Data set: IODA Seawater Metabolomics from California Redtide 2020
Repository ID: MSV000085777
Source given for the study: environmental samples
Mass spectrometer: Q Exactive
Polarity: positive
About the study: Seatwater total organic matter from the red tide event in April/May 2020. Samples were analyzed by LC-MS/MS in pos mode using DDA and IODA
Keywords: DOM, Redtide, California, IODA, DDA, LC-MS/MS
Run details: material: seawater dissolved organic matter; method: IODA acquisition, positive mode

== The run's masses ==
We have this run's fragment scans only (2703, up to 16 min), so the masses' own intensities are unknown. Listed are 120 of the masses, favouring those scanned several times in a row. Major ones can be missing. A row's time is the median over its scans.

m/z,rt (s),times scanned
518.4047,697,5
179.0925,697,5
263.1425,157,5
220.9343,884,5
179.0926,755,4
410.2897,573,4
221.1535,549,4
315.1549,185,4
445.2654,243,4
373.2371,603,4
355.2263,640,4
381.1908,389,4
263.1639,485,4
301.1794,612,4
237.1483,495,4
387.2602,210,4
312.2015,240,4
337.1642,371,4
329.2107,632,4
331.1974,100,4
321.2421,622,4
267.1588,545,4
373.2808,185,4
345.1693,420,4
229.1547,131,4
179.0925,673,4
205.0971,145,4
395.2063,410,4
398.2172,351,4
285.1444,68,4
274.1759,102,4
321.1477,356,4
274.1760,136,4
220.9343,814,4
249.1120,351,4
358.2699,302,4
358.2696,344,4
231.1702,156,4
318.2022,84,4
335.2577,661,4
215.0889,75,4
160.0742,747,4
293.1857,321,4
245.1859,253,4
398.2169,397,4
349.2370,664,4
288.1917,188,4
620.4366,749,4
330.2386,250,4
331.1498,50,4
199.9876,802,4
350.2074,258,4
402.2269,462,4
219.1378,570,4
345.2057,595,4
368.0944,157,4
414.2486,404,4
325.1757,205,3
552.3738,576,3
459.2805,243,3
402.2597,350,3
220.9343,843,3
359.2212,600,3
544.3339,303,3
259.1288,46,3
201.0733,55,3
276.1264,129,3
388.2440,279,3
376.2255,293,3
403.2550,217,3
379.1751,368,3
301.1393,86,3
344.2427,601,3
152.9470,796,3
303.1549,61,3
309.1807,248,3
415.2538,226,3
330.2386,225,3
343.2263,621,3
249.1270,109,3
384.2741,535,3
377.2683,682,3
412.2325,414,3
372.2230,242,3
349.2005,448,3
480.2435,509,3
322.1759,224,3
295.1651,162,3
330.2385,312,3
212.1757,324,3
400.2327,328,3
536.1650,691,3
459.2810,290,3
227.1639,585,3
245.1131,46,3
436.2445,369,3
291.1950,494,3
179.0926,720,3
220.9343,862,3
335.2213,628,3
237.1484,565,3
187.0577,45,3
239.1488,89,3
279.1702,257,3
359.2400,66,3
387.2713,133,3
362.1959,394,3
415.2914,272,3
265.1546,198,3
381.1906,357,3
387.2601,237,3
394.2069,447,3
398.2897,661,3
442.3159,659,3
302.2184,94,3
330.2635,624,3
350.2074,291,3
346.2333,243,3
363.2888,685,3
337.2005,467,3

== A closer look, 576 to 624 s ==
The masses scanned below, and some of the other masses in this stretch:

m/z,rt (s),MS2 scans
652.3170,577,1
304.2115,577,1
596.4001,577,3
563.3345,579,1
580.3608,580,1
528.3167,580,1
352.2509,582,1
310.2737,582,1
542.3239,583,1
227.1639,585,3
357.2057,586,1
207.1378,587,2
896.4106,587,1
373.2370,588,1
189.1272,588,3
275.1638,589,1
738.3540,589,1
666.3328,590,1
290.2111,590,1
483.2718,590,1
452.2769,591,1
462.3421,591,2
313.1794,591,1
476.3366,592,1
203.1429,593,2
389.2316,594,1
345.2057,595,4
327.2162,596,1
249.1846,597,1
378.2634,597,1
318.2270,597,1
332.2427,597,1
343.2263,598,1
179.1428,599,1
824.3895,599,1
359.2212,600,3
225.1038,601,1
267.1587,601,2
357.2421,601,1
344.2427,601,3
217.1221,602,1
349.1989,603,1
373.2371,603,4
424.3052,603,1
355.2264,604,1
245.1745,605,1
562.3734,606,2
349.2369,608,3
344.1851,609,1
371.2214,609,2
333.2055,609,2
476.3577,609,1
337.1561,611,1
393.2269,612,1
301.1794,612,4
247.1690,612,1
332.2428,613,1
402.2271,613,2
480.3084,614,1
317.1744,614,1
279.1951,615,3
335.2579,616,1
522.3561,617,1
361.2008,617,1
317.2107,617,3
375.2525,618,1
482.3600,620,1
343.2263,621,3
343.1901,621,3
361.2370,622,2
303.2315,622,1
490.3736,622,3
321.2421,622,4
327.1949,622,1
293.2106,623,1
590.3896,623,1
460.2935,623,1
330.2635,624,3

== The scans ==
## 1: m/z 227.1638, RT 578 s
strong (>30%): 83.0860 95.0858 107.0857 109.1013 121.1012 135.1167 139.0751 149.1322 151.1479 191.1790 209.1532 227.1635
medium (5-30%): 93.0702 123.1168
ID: Ion formula C13H23O3+; adduct and structure open.
Assigned peaks: 83.0860: C6H11+; 93.0702: C7H9+; 95.0858: C7H11+; 107.0857: C8H11+; 109.1013: C8H13+; 123.1168: C9H15+; 135.1167: C10H15+ (C3H8O3 lost); 139.0751: C8H11O2+ (C5H12O lost); 149.1322: C11H17+ (C2H6O3 lost); 151.1479: C11H19+ (C2H4O3 lost); 209.1532: C13H21O2+ (H2O lost); 227.1635: C13H23O3+ precursor

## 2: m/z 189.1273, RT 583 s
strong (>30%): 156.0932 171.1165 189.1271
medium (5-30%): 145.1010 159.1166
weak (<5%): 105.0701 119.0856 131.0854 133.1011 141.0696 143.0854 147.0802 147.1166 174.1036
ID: Ion formula C13H17O+; adduct and structure open.
Assigned peaks: 119.0856: C9H11+ (C4H6O lost); 143.0854: C11H11+ (C2H6O lost); 147.0802: C10H11O+ (C3H6 lost); 147.1166: C11H15+ (C2H2O lost); 156.0932: C12H12+•; 159.1166: C12H15+ (CH2O lost); 171.1165: C13H15+ (H2O lost); 189.1271: C13H17O+ precursor

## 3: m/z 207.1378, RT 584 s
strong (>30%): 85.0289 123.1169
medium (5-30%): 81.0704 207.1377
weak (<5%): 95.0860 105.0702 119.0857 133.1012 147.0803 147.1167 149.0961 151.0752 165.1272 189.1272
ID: Ion formula C13H19O2+; adduct and structure open.
Assigned peaks: 81.0704: C6H9+; 85.0289: C4H5O2+; 123.1169: C9H15+ (C4H4O2 lost); 189.1272: C13H17O+ (H2O lost); 207.1377: C13H19O2+ precursor

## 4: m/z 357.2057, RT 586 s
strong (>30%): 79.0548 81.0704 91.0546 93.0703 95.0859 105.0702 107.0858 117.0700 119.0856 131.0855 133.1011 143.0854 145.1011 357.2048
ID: Ion formula C22H29O4+; adduct and structure open.
Assigned peaks: 79.0548: C6H7+; 81.0704: C6H9+; 91.0546: C7H7+; 93.0703: C7H9+; 95.0859: C7H11+; 105.0702: C8H9+; 107.0858: C8H11+; 117.0700: C9H9+; 119.0856: C9H11+; 143.0854: C11H11+; 357.2048: C22H29O4+ precursor

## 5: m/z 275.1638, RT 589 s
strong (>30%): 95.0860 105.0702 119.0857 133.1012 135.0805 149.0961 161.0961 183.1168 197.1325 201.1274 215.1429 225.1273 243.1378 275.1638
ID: Ion formula C17H23O3+; adduct and structure open.
Assigned peaks: 95.0860: C7H11+; 105.0702: C8H9+; 119.0857: C9H11+; 149.0961: C10H13O+; 161.0961: C11H13O+; 183.1168: C14H15+ (C3H8O3 lost); 197.1325: C15H17+ (C2H6O3 lost); 201.1274: C14H17O+ (C3H6O2 lost); 215.1429: C15H19O+ (C2H4O2 lost); 225.1273: C16H17O+; 243.1378: C16H19O2+ (CH4O lost); 275.1638: C17H23O3+ precursor

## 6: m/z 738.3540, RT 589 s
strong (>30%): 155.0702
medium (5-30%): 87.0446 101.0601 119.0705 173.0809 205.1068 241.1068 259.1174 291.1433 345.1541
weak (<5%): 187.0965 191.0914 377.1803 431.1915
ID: Likely formula C33H52O17 ([M+NH4]+, ion C33H56NO17+). Class: Carboxylic acids and derivatives.
Ranked candidates for C33H52O17 [M+NH4]+: 19% COC(=O)CC(C)OC(=O)CC(C)OC(=O)CC(C)OC(=O)CC(C)OC(=O)CC(C)OC(=O)CC(C)OC(=O)CC(C)OC(=O)CC(C)O (in silico); 81% not listed
Assigned peaks: 87.0446: C4H7O2+; 101.0601: C5H9O2+; 119.0705: C5H11O3+; 155.0702: C8H11O3+; 173.0809: C8H13O4+; 205.1068: C9H17O5+; 241.1068: C12H17O5+; 259.1174: C12H19O6+; 291.1433: C13H23O7+; 345.1541: C16H25O8+

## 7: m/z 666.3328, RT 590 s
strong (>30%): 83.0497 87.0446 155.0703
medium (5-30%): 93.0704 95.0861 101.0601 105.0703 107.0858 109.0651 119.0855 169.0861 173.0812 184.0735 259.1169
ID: Likely formula C30H48O15 ([M+NH4]+, ion C30H52NO15+). Class: Carboxylic acids and derivatives.
Assigned peaks: 83.0497: C5H7O+; 87.0446: C4H7O2+; 93.0704: C7H9+; 95.0861: C7H11+; 101.0601: C5H9O2+; 105.0703: C8H9+; 107.0858: C8H11+; 109.0651: C7H9O+; 119.0855: C9H11+; 155.0703: C8H11O3+; 169.0861: C9H13O3+; 173.0812: C8H13O4+; 259.1169: C12H19O6+

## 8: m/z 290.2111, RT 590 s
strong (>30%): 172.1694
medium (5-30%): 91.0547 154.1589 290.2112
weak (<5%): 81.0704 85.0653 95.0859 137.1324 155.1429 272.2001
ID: Likely formula C18H27NO2 ([M+H]+, ion C18H28NO2+). Class: Benzene and substituted derivatives.
Assigned peaks: 81.0704: C6H9+; 91.0547: C7H7+; 154.1589: C10H20N+; 172.1694: C10H22NO+; 290.2112: C18H28NO2+ precursor

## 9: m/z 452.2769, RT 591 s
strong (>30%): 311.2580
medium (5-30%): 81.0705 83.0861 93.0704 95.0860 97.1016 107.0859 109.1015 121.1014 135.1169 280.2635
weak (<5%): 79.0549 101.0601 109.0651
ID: lysophosphatidylethanolamine; LPE 16:1; C21H42NO7P; [M+H]+. Double-bond position and branching are not determined.
Assigned peaks: 79.0549: C6H7+; 81.0705: C6H9+; 83.0861: C6H11+; 93.0704: C7H9+; 95.0860: C7H11+; 97.1016: C7H13+; 101.0601: C5H9O2+; 107.0859: C8H11+; 109.1015: C8H13+; 135.1169: C10H15+; 280.2635: C18H34NO+; 311.2580: C19H35O3+

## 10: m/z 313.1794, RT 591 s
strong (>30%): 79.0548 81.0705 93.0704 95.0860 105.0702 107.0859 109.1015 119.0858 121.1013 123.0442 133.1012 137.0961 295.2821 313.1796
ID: Ion formula C20H25O3+; adduct and structure open.
Assigned peaks: 79.0548: C6H7+; 81.0705: C6H9+; 93.0704: C7H9+; 95.0860: C7H11+; 105.0702: C8H9+; 107.0859: C8H11+; 109.1015: C8H13+; 119.0858: C9H11+; 123.0442: C7H7O2+; 137.0961: C9H13O+; 313.1796: C20H25O3+ precursor

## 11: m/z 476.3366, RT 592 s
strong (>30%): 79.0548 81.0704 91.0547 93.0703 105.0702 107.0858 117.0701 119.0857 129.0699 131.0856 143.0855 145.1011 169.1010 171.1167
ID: Ion formula C28H46NO5+; adduct and structure open.
Assigned peaks: 79.0548: C6H7+; 81.0704: C6H9+; 91.0547: C7H7+; 93.0703: C7H9+; 105.0702: C8H9+; 107.0858: C8H11+; 117.0701: C9H9+; 119.0857: C9H11+; 129.0699: C10H9+; 143.0855: C11H11+; 169.1010: C13H13+; 171.1167: C13H15+

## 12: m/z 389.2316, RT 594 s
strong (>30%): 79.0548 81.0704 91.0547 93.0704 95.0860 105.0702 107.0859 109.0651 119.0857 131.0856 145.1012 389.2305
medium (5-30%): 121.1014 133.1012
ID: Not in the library, but it fragments like Canrenoic acid (CC12CCC(=O)C=C1C=CC1C2CCC2(C)C1CCC2(O)CCC(=O)O) offset by +30.0106 = +CH2O. That gives C23H32O5 ([M+H]+). Treat the relationship as a lead only.
Assigned peaks: 79.0548: C6H7+; 81.0704: C6H9+; 91.0547: C7H7+; 93.0704: C7H9+; 95.0860: C7H11+; 105.0702: C8H9+; 107.0859: C8H11+; 109.0651: C7H9O+; 119.0857: C9H11+; 389.2305: C23H33O5+ precursor

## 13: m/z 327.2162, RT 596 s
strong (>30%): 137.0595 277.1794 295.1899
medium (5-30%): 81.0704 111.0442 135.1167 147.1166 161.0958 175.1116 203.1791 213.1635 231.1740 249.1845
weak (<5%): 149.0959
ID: Ion formula C18H31O5+; adduct and structure open.
Assigned peaks: 81.0704: C6H9+; 111.0442: C6H7O2+; 135.1167: C10H15+; 137.0595: C8H9O2+; 147.1166: C11H15+; 149.0959: C10H13O+; 161.0958: C11H13O+; 175.1116: C12H15O+; 203.1791: C15H23+; 213.1635: C16H21+; 231.1740: C16H23O+; 249.1845: C16H25O2+ (C2H6O3 lost); 277.1794: C17H25O3+; 295.1899: C17H27O4+ (CH4O lost)

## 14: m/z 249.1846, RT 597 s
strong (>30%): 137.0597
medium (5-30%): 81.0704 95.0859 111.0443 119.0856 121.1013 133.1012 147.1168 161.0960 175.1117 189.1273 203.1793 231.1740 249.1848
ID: Ion formula C16H25O2+; adduct and structure open.
Assigned peaks: 81.0704: C6H9+; 95.0859: C7H11+; 111.0443: C6H7O2+; 119.0856: C9H11+; 137.0597: C8H9O2+; 147.1168: C11H15+; 161.0960: C11H13O+ (C5H12O lost); 175.1117: C12H15O+ (C4H10O lost); 189.1273: C13H17O+ (C3H8O lost); 203.1793: C15H23+ (CH2O2 lost); 231.1740: C16H23O+ (H2O lost); 249.1848: C16H25O2+ precursor

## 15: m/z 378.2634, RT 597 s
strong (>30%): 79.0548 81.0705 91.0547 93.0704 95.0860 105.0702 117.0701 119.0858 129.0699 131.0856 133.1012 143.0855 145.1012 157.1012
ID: Ion formula C22H36NO4+; adduct and structure open.
Assigned peaks: 79.0548: C6H7+; 81.0705: C6H9+; 91.0547: C7H7+; 93.0704: C7H9+; 95.0860: C7H11+; 105.0702: C8H9+; 117.0701: C9H9+; 119.0858: C9H11+; 129.0699: C10H9+; 143.0855: C11H11+; 157.1012: C12H13+

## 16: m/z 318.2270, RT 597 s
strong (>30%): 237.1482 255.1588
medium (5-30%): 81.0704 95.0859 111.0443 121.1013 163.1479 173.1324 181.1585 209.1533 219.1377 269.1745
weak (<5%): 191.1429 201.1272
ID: Ion formula C16H32NO5+; adduct and structure open.
Assigned peaks: 81.0704: C6H9+; 95.0859: C7H11+; 111.0443: C6H7O2+; 163.1479: C12H19+; 173.1324: C13H17+; 181.1585: C12H21O+; 191.1429: C13H19O+; 201.1272: C14H17O+; 209.1533: C13H21O2+; 219.1377: C14H19O2+; 237.1482: C14H21O3+; 255.1588: C14H23O4+; 269.1745: C15H25O4+

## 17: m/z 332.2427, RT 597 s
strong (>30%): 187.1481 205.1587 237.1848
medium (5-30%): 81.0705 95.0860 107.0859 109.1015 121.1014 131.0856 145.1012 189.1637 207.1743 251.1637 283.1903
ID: Ion formula C17H34NO5+; adduct and structure open.
Assigned peaks: 81.0705: C6H9+; 95.0860: C7H11+; 107.0859: C8H11+; 109.1015: C8H13+; 187.1481: C14H19+; 189.1637: C14H21+; 205.1587: C14H21O+; 207.1743: C14H23O+; 237.1848: C15H25O2+; 251.1637: C15H23O3+; 283.1903: C16H27O4+

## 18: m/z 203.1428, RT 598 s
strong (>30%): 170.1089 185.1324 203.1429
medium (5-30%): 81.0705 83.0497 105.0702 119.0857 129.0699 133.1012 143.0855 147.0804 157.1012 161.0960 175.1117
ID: Ion formula C14H19O+; adduct and structure open.
Assigned peaks: 81.0705: C6H9+; 83.0497: C5H7O+; 105.0702: C8H9+ (C6H10O lost); 119.0857: C9H11+ (C5H8O lost); 129.0699: C10H9+ (C4H10O lost); 143.0855: C11H11+ (C3H8O lost); 147.0804: C10H11O+ (C4H8 lost); 157.1012: C12H13+ (C2H6O lost); 161.0960: C11H13O+ (C3H6 lost); 170.1089: C13H14+•; 175.1117: C12H15O+ (C2H4 lost); 185.1324: C14H17+ (H2O lost); 203.1429: C14H19O+ precursor

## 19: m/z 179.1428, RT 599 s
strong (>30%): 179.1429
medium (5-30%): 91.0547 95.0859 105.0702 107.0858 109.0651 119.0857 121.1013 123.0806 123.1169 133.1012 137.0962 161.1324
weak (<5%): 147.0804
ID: Likely formula C12H18O ([M+H]+, ion C12H19O+).
Assigned peaks: 91.0547: C7H7+ (C5H12O lost); 95.0859: C7H11+ (C5H8O lost); 105.0702: C8H9+ (C4H10O lost); 107.0858: C8H11+ (C4H8O lost); 109.0651: C7H9O+ (C5H10 lost); 119.0857: C9H11+ (C3H8O lost); 123.1169: C9H15+ (C3H4O lost); 137.0962: C9H13O+ (C3H6 lost); 161.1324: C12H17+ (H2O lost); 179.1429: C12H19O+ precursor

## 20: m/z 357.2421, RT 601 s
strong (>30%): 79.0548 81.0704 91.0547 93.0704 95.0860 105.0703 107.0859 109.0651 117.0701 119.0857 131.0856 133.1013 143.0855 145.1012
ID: Ion formula C23H33O3+; adduct and structure open.
Assigned peaks: 79.0548: C6H7+; 81.0704: C6H9+; 91.0547: C7H7+; 93.0704: C7H9+; 95.0860: C7H11+; 105.0703: C8H9+; 107.0859: C8H11+; 109.0651: C7H9O+; 117.0701: C9H9+; 119.0857: C9H11+; 143.0855: C11H11+

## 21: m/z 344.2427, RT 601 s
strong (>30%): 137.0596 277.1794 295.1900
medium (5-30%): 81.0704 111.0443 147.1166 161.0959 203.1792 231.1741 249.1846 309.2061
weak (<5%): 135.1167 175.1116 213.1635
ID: Ion formula C18H34NO5+; adduct and structure open.
Assigned peaks: 81.0704: C6H9+; 111.0443: C6H7O2+; 135.1167: C10H15+; 137.0596: C8H9O2+; 147.1166: C11H15+; 161.0959: C11H13O+; 175.1116: C12H15O+; 203.1792: C15H23+; 213.1635: C16H21+; 231.1741: C16H23O+; 249.1846: C16H25O2+; 277.1794: C17H25O3+; 295.1900: C17H27O4+; 309.2061: C18H29O4+ (H2O + NH3 lost)

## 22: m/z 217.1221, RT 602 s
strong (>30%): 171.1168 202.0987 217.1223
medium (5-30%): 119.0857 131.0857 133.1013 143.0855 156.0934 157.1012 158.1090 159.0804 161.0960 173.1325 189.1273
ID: Ion formula C14H17O2+; adduct and structure open.
Assigned peaks: 119.0857: C9H11+ (C5H6O2 lost); 143.0855: C11H11+ (C3H6O2 lost); 156.0934: C12H12+•; 157.1012: C12H13+ (C2H4O2 lost); 158.1090: C12H14+•; 159.0804: C11H11O+ (C3H6O lost); 161.0960: C11H13O+ (C3H4O lost); 171.1168: C13H15+ (CH2O2 lost); 173.1325: C13H17+ (CO2 lost); 189.1273: C13H17O+ (CO lost); 202.0987: C13H14O2+•; 217.1223: C14H17O2+ precursor

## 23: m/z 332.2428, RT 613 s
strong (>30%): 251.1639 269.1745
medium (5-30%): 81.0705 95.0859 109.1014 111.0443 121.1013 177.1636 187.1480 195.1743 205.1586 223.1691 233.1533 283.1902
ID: Ion formula C17H34NO5+; adduct and structure open.
Assigned peaks: 81.0705: C6H9+; 95.0859: C7H11+; 109.1014: C8H13+; 111.0443: C6H7O2+; 177.1636: C13H21+; 187.1480: C14H19+; 195.1743: C13H23O+; 205.1586: C14H21O+; 223.1691: C14H23O2+; 233.1533: C15H21O2+; 251.1639: C15H23O3+; 269.1745: C15H25O4+; 283.1902: C16H27O4+

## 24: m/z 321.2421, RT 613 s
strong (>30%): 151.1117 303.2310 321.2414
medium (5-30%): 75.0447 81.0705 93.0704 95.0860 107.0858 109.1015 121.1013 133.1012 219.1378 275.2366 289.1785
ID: Likely formula C20H32O3 ([M+H]+, ion C20H33O3+).
Ranked candidates for C20H32O3 [M+H]+: 35% 11-(3,4-dimethyl-5-propylfuran-2-yl)undec-10-enoic acid, CCCc1oc(C=CCCCCCCCCC(=O)O)c(C)c1C; 16% 6-Oxocativic acid, CC1=CC(=O)C2C(C)(C)CCCC2(C)C1CCC(C)CC(=O)O; 49% not listed
Assigned peaks: 75.0447: C3H7O2+; 81.0705: C6H9+; 93.0704: C7H9+; 95.0860: C7H11+; 107.0858: C8H11+; 109.1015: C8H13+; 151.1117: C10H15O+; 219.1378: C14H19O2+; 275.2366: C19H31O+ (CH2O2 lost); 303.2310: C20H31O2+ (H2O lost); 321.2414: C20H33O3+ precursor

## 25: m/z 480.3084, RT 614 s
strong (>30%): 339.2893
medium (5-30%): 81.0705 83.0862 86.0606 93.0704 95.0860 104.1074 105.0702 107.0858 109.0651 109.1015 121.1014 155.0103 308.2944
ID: LPE 18:1, C23H46NO7P, [M+H]+; lysophosphatidylethanolamine by its class-specific fragments.
Assigned peaks: 81.0705: C6H9+; 83.0862: C6H11+; 86.0606: C4H8NO+; 93.0704: C7H9+; 95.0860: C7H11+; 105.0702: C8H9+; 107.0858: C8H11+; 109.0651: C7H9O+; 109.1015: C8H13+; 155.0103: C3H8O5P+; 308.2944: C20H38NO+; 339.2893: C21H39O3+

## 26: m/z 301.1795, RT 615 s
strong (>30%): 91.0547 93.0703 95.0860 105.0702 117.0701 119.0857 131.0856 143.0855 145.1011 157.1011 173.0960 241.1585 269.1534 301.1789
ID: Ion formula C19H25O3+; adduct and structure open.
Assigned peaks: 91.0547: C7H7+; 93.0703: C7H9+; 95.0860: C7H11+; 105.0702: C8H9+; 117.0701: C9H9+; 119.0857: C9H11+; 143.0855: C11H11+; 157.1011: C12H13+; 173.0960: C12H13O+; 241.1585: C17H21O+ (C2H4O2 lost); 269.1534: C18H21O2+ (CH4O lost); 301.1789: C19H25O3+ precursor

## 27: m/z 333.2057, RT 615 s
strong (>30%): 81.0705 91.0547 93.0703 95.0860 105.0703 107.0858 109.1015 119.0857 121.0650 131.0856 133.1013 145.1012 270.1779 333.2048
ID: Ion formula C20H29O4+; adduct and structure open.
Assigned peaks: 81.0705: C6H9+; 91.0547: C7H7+; 93.0703: C7H9+; 95.0860: C7H11+; 105.0703: C8H9+; 107.0858: C8H11+; 109.1015: C8H13+; 119.0857: C9H11+; 121.0650: C8H9O+; 333.2048: C20H29O4+ precursor

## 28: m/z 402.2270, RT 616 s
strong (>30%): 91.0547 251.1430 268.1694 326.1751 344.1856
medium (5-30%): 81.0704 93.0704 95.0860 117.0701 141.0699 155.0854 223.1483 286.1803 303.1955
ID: Ion formula C23H32NO5+; adduct and structure open.
Assigned peaks: 81.0704: C6H9+; 91.0547: C7H7+; 93.0704: C7H9+; 95.0860: C7H11+; 117.0701: C9H9+; 141.0699: C11H9+; 155.0854: C12H11+; 223.1483: C17H19+; 251.1430: C18H19O+; 268.1694: C18H22NO+; 286.1803: C18H24NO2+; 303.1955: C19H27O3+ (C4H5NO2 lost); 326.1751: C20H24NO3+ (C3H8O2 lost); 344.1856: C20H26NO4+ (C3H6O lost)

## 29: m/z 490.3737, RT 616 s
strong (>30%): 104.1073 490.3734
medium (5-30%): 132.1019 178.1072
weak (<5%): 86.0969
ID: Ion formula C26H52NO7+; adduct and structure open.
Assigned peaks: 86.0969: C5H12N+; 104.1073: C5H14NO+; 132.1019: C6H14NO2+; 178.1072: C7H16NO4+; 490.3734: C26H52NO7+ precursor

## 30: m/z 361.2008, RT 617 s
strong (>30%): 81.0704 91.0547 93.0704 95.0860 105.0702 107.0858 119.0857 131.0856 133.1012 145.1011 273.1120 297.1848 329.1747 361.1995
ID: Ion formula C21H29O5+; adduct and structure open.
Assigned peaks: 81.0704: C6H9+; 91.0547: C7H7+; 93.0704: C7H9+; 95.0860: C7H11+; 105.0702: C8H9+; 107.0858: C8H11+; 119.0857: C9H11+; 273.1120: C16H17O4+ (C5H12O lost); 297.1848: C20H25O2+ (CH2O2 + H2O lost); 329.1747: C20H25O4+ (CH4O lost); 361.1995: C21H29O5+ precursor

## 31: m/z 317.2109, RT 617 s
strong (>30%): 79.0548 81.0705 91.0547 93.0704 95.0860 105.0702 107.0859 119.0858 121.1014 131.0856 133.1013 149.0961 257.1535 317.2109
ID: Ion formula C20H29O3+; adduct and structure open.
Assigned peaks: 79.0548: C6H7+; 81.0705: C6H9+; 91.0547: C7H7+; 93.0704: C7H9+; 95.0860: C7H11+; 105.0702: C8H9+; 107.0859: C8H11+; 119.0858: C9H11+; 149.0961: C10H13O+; 257.1535: C17H21O2+ (C3H8O lost); 317.2109: C20H29O3+ precursor

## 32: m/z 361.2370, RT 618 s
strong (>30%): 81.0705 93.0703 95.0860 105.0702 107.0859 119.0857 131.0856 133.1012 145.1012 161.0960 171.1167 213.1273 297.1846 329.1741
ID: Ion formula C22H33O4+; adduct and structure open.
Assigned peaks: 81.0705: C6H9+; 93.0703: C7H9+; 95.0860: C7H11+; 105.0702: C8H9+; 107.0859: C8H11+; 119.0857: C9H11+; 161.0960: C11H13O+; 171.1167: C13H15+; 213.1273: C15H17O+; 297.1846: C20H25O2+

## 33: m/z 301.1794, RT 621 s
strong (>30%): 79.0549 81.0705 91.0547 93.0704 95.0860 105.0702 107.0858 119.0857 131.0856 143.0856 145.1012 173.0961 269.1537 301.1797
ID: Ion formula C19H25O3+; adduct and structure open.
Assigned peaks: 79.0549: C6H7+; 81.0705: C6H9+; 91.0547: C7H7+; 93.0704: C7H9+; 95.0860: C7H11+; 105.0702: C8H9+; 107.0858: C8H11+; 119.0857: C9H11+; 143.0856: C11H11+; 173.0961: C12H13O+; 269.1537: C18H21O2+ (CH4O lost); 301.1797: C19H25O3+ precursor

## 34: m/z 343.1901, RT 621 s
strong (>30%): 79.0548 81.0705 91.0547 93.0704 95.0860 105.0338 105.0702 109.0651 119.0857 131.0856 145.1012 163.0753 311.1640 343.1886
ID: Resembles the [M+H]+ spectrum of Gestodene (C#CC1(O)C=CC2C3CCC4=CC(=O)CCC4C3CCC21CC, m/z 311.2006); the precursor differs by +O2. That gives C21H26O4 ([M+H]+). The formula is firmer than the structure.
Assigned peaks: 79.0548: C6H7+; 81.0705: C6H9+; 91.0547: C7H7+; 93.0704: C7H9+; 95.0860: C7H11+; 105.0338: C7H5O+; 105.0702: C8H9+; 109.0651: C7H9O+; 119.0857: C9H11+; 163.0753: C10H11O2+; 343.1886: C21H27O4+ precursor

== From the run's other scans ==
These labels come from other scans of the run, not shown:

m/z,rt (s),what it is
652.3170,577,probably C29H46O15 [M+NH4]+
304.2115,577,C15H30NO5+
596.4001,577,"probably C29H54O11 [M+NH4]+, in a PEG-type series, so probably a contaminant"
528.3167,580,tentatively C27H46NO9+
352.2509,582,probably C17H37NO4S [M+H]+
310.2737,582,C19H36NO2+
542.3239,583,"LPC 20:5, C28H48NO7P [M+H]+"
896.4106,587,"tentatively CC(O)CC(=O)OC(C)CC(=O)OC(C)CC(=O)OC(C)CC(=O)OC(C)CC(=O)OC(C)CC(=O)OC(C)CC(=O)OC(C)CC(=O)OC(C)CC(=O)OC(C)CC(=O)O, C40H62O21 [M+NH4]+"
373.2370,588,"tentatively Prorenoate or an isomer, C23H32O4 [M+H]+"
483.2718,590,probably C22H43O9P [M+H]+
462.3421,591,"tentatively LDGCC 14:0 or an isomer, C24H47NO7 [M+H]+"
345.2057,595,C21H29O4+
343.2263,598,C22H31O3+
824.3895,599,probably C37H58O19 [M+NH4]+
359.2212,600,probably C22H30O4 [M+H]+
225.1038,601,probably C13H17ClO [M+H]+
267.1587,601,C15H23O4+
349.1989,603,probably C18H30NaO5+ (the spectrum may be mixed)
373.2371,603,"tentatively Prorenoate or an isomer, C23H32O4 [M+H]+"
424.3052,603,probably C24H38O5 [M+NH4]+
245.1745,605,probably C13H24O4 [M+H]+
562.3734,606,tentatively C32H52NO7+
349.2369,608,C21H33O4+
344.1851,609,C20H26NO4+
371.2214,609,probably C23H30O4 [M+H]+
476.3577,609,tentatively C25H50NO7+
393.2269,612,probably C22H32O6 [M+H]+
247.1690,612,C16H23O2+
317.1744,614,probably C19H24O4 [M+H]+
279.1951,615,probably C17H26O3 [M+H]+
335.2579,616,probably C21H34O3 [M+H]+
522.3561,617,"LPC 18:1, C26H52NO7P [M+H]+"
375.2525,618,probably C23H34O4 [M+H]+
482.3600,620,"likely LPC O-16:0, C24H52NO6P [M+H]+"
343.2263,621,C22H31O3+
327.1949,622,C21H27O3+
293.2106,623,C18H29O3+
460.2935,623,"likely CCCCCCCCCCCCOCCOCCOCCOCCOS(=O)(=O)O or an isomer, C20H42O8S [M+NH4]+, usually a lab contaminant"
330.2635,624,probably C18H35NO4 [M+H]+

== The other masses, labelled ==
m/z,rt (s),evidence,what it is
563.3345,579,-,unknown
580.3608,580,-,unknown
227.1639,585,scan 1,C13H23O3+
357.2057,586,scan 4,C22H29O4+
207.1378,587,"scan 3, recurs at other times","C13H19O2+ (perhaps background, or a peak's tail)"
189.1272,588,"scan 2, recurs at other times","C13H17O+ (perhaps background, or a peak's tail)"
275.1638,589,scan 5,C17H23O3+
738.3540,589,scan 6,probably C33H52O17 [M+NH4]+
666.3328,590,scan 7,probably C30H48O15 [M+NH4]+
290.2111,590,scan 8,probably C18H27NO2 [M+H]+
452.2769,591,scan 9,"LPE 16:1, C21H42NO7P [M+H]+"
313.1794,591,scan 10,C20H25O3+
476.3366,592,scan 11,C28H46NO5+
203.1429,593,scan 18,C14H19O+
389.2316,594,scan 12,probably C23H32O5 [M+H]+
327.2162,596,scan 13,C18H31O5+
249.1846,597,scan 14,C16H25O2+
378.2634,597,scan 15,C22H36NO4+
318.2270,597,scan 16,C16H32NO5+
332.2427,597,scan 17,C17H34NO5+
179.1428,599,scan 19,probably C12H18O [M+H]+
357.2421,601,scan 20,C23H33O3+
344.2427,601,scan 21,C18H34NO5+
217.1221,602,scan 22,C14H17O2+
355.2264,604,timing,probably [M+H-H2O]+ of the molecule that gives 373.2371 (tentatively Prorenoate or an isomer)
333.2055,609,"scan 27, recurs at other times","C20H29O4+ (perhaps background, or a peak's tail)"
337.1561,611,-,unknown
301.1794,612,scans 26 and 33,C19H25O3+
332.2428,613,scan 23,C17H34NO5+
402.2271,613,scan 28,C23H32NO5+
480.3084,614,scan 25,"LPE 18:1, C23H46NO7P [M+H]+"
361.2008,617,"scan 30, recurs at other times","C21H29O5+ (perhaps background, or a peak's tail)"
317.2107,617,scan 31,C20H29O3+
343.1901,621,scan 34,probably C21H26O4 [M+H]+
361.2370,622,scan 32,C22H33O4+
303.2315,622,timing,probably [M+H-H2O]+ of the molecule that gives 321.2421 (C20H32O3)
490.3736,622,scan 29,C26H52NO7+
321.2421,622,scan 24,probably C20H32O3 [M+H]+
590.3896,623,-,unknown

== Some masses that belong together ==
- At 603 s, 2 masses probably come from one molecule, tentatively Prorenoate or an isomer (C23H32O4): 373.2371 [M+H]+ and 355.2264 [M+H-H2O]+.
- At 622 s, 2 masses probably come from one molecule, C20H32O3: 321.2421 [M+H]+ and 303.2315 [M+H-H2O]+.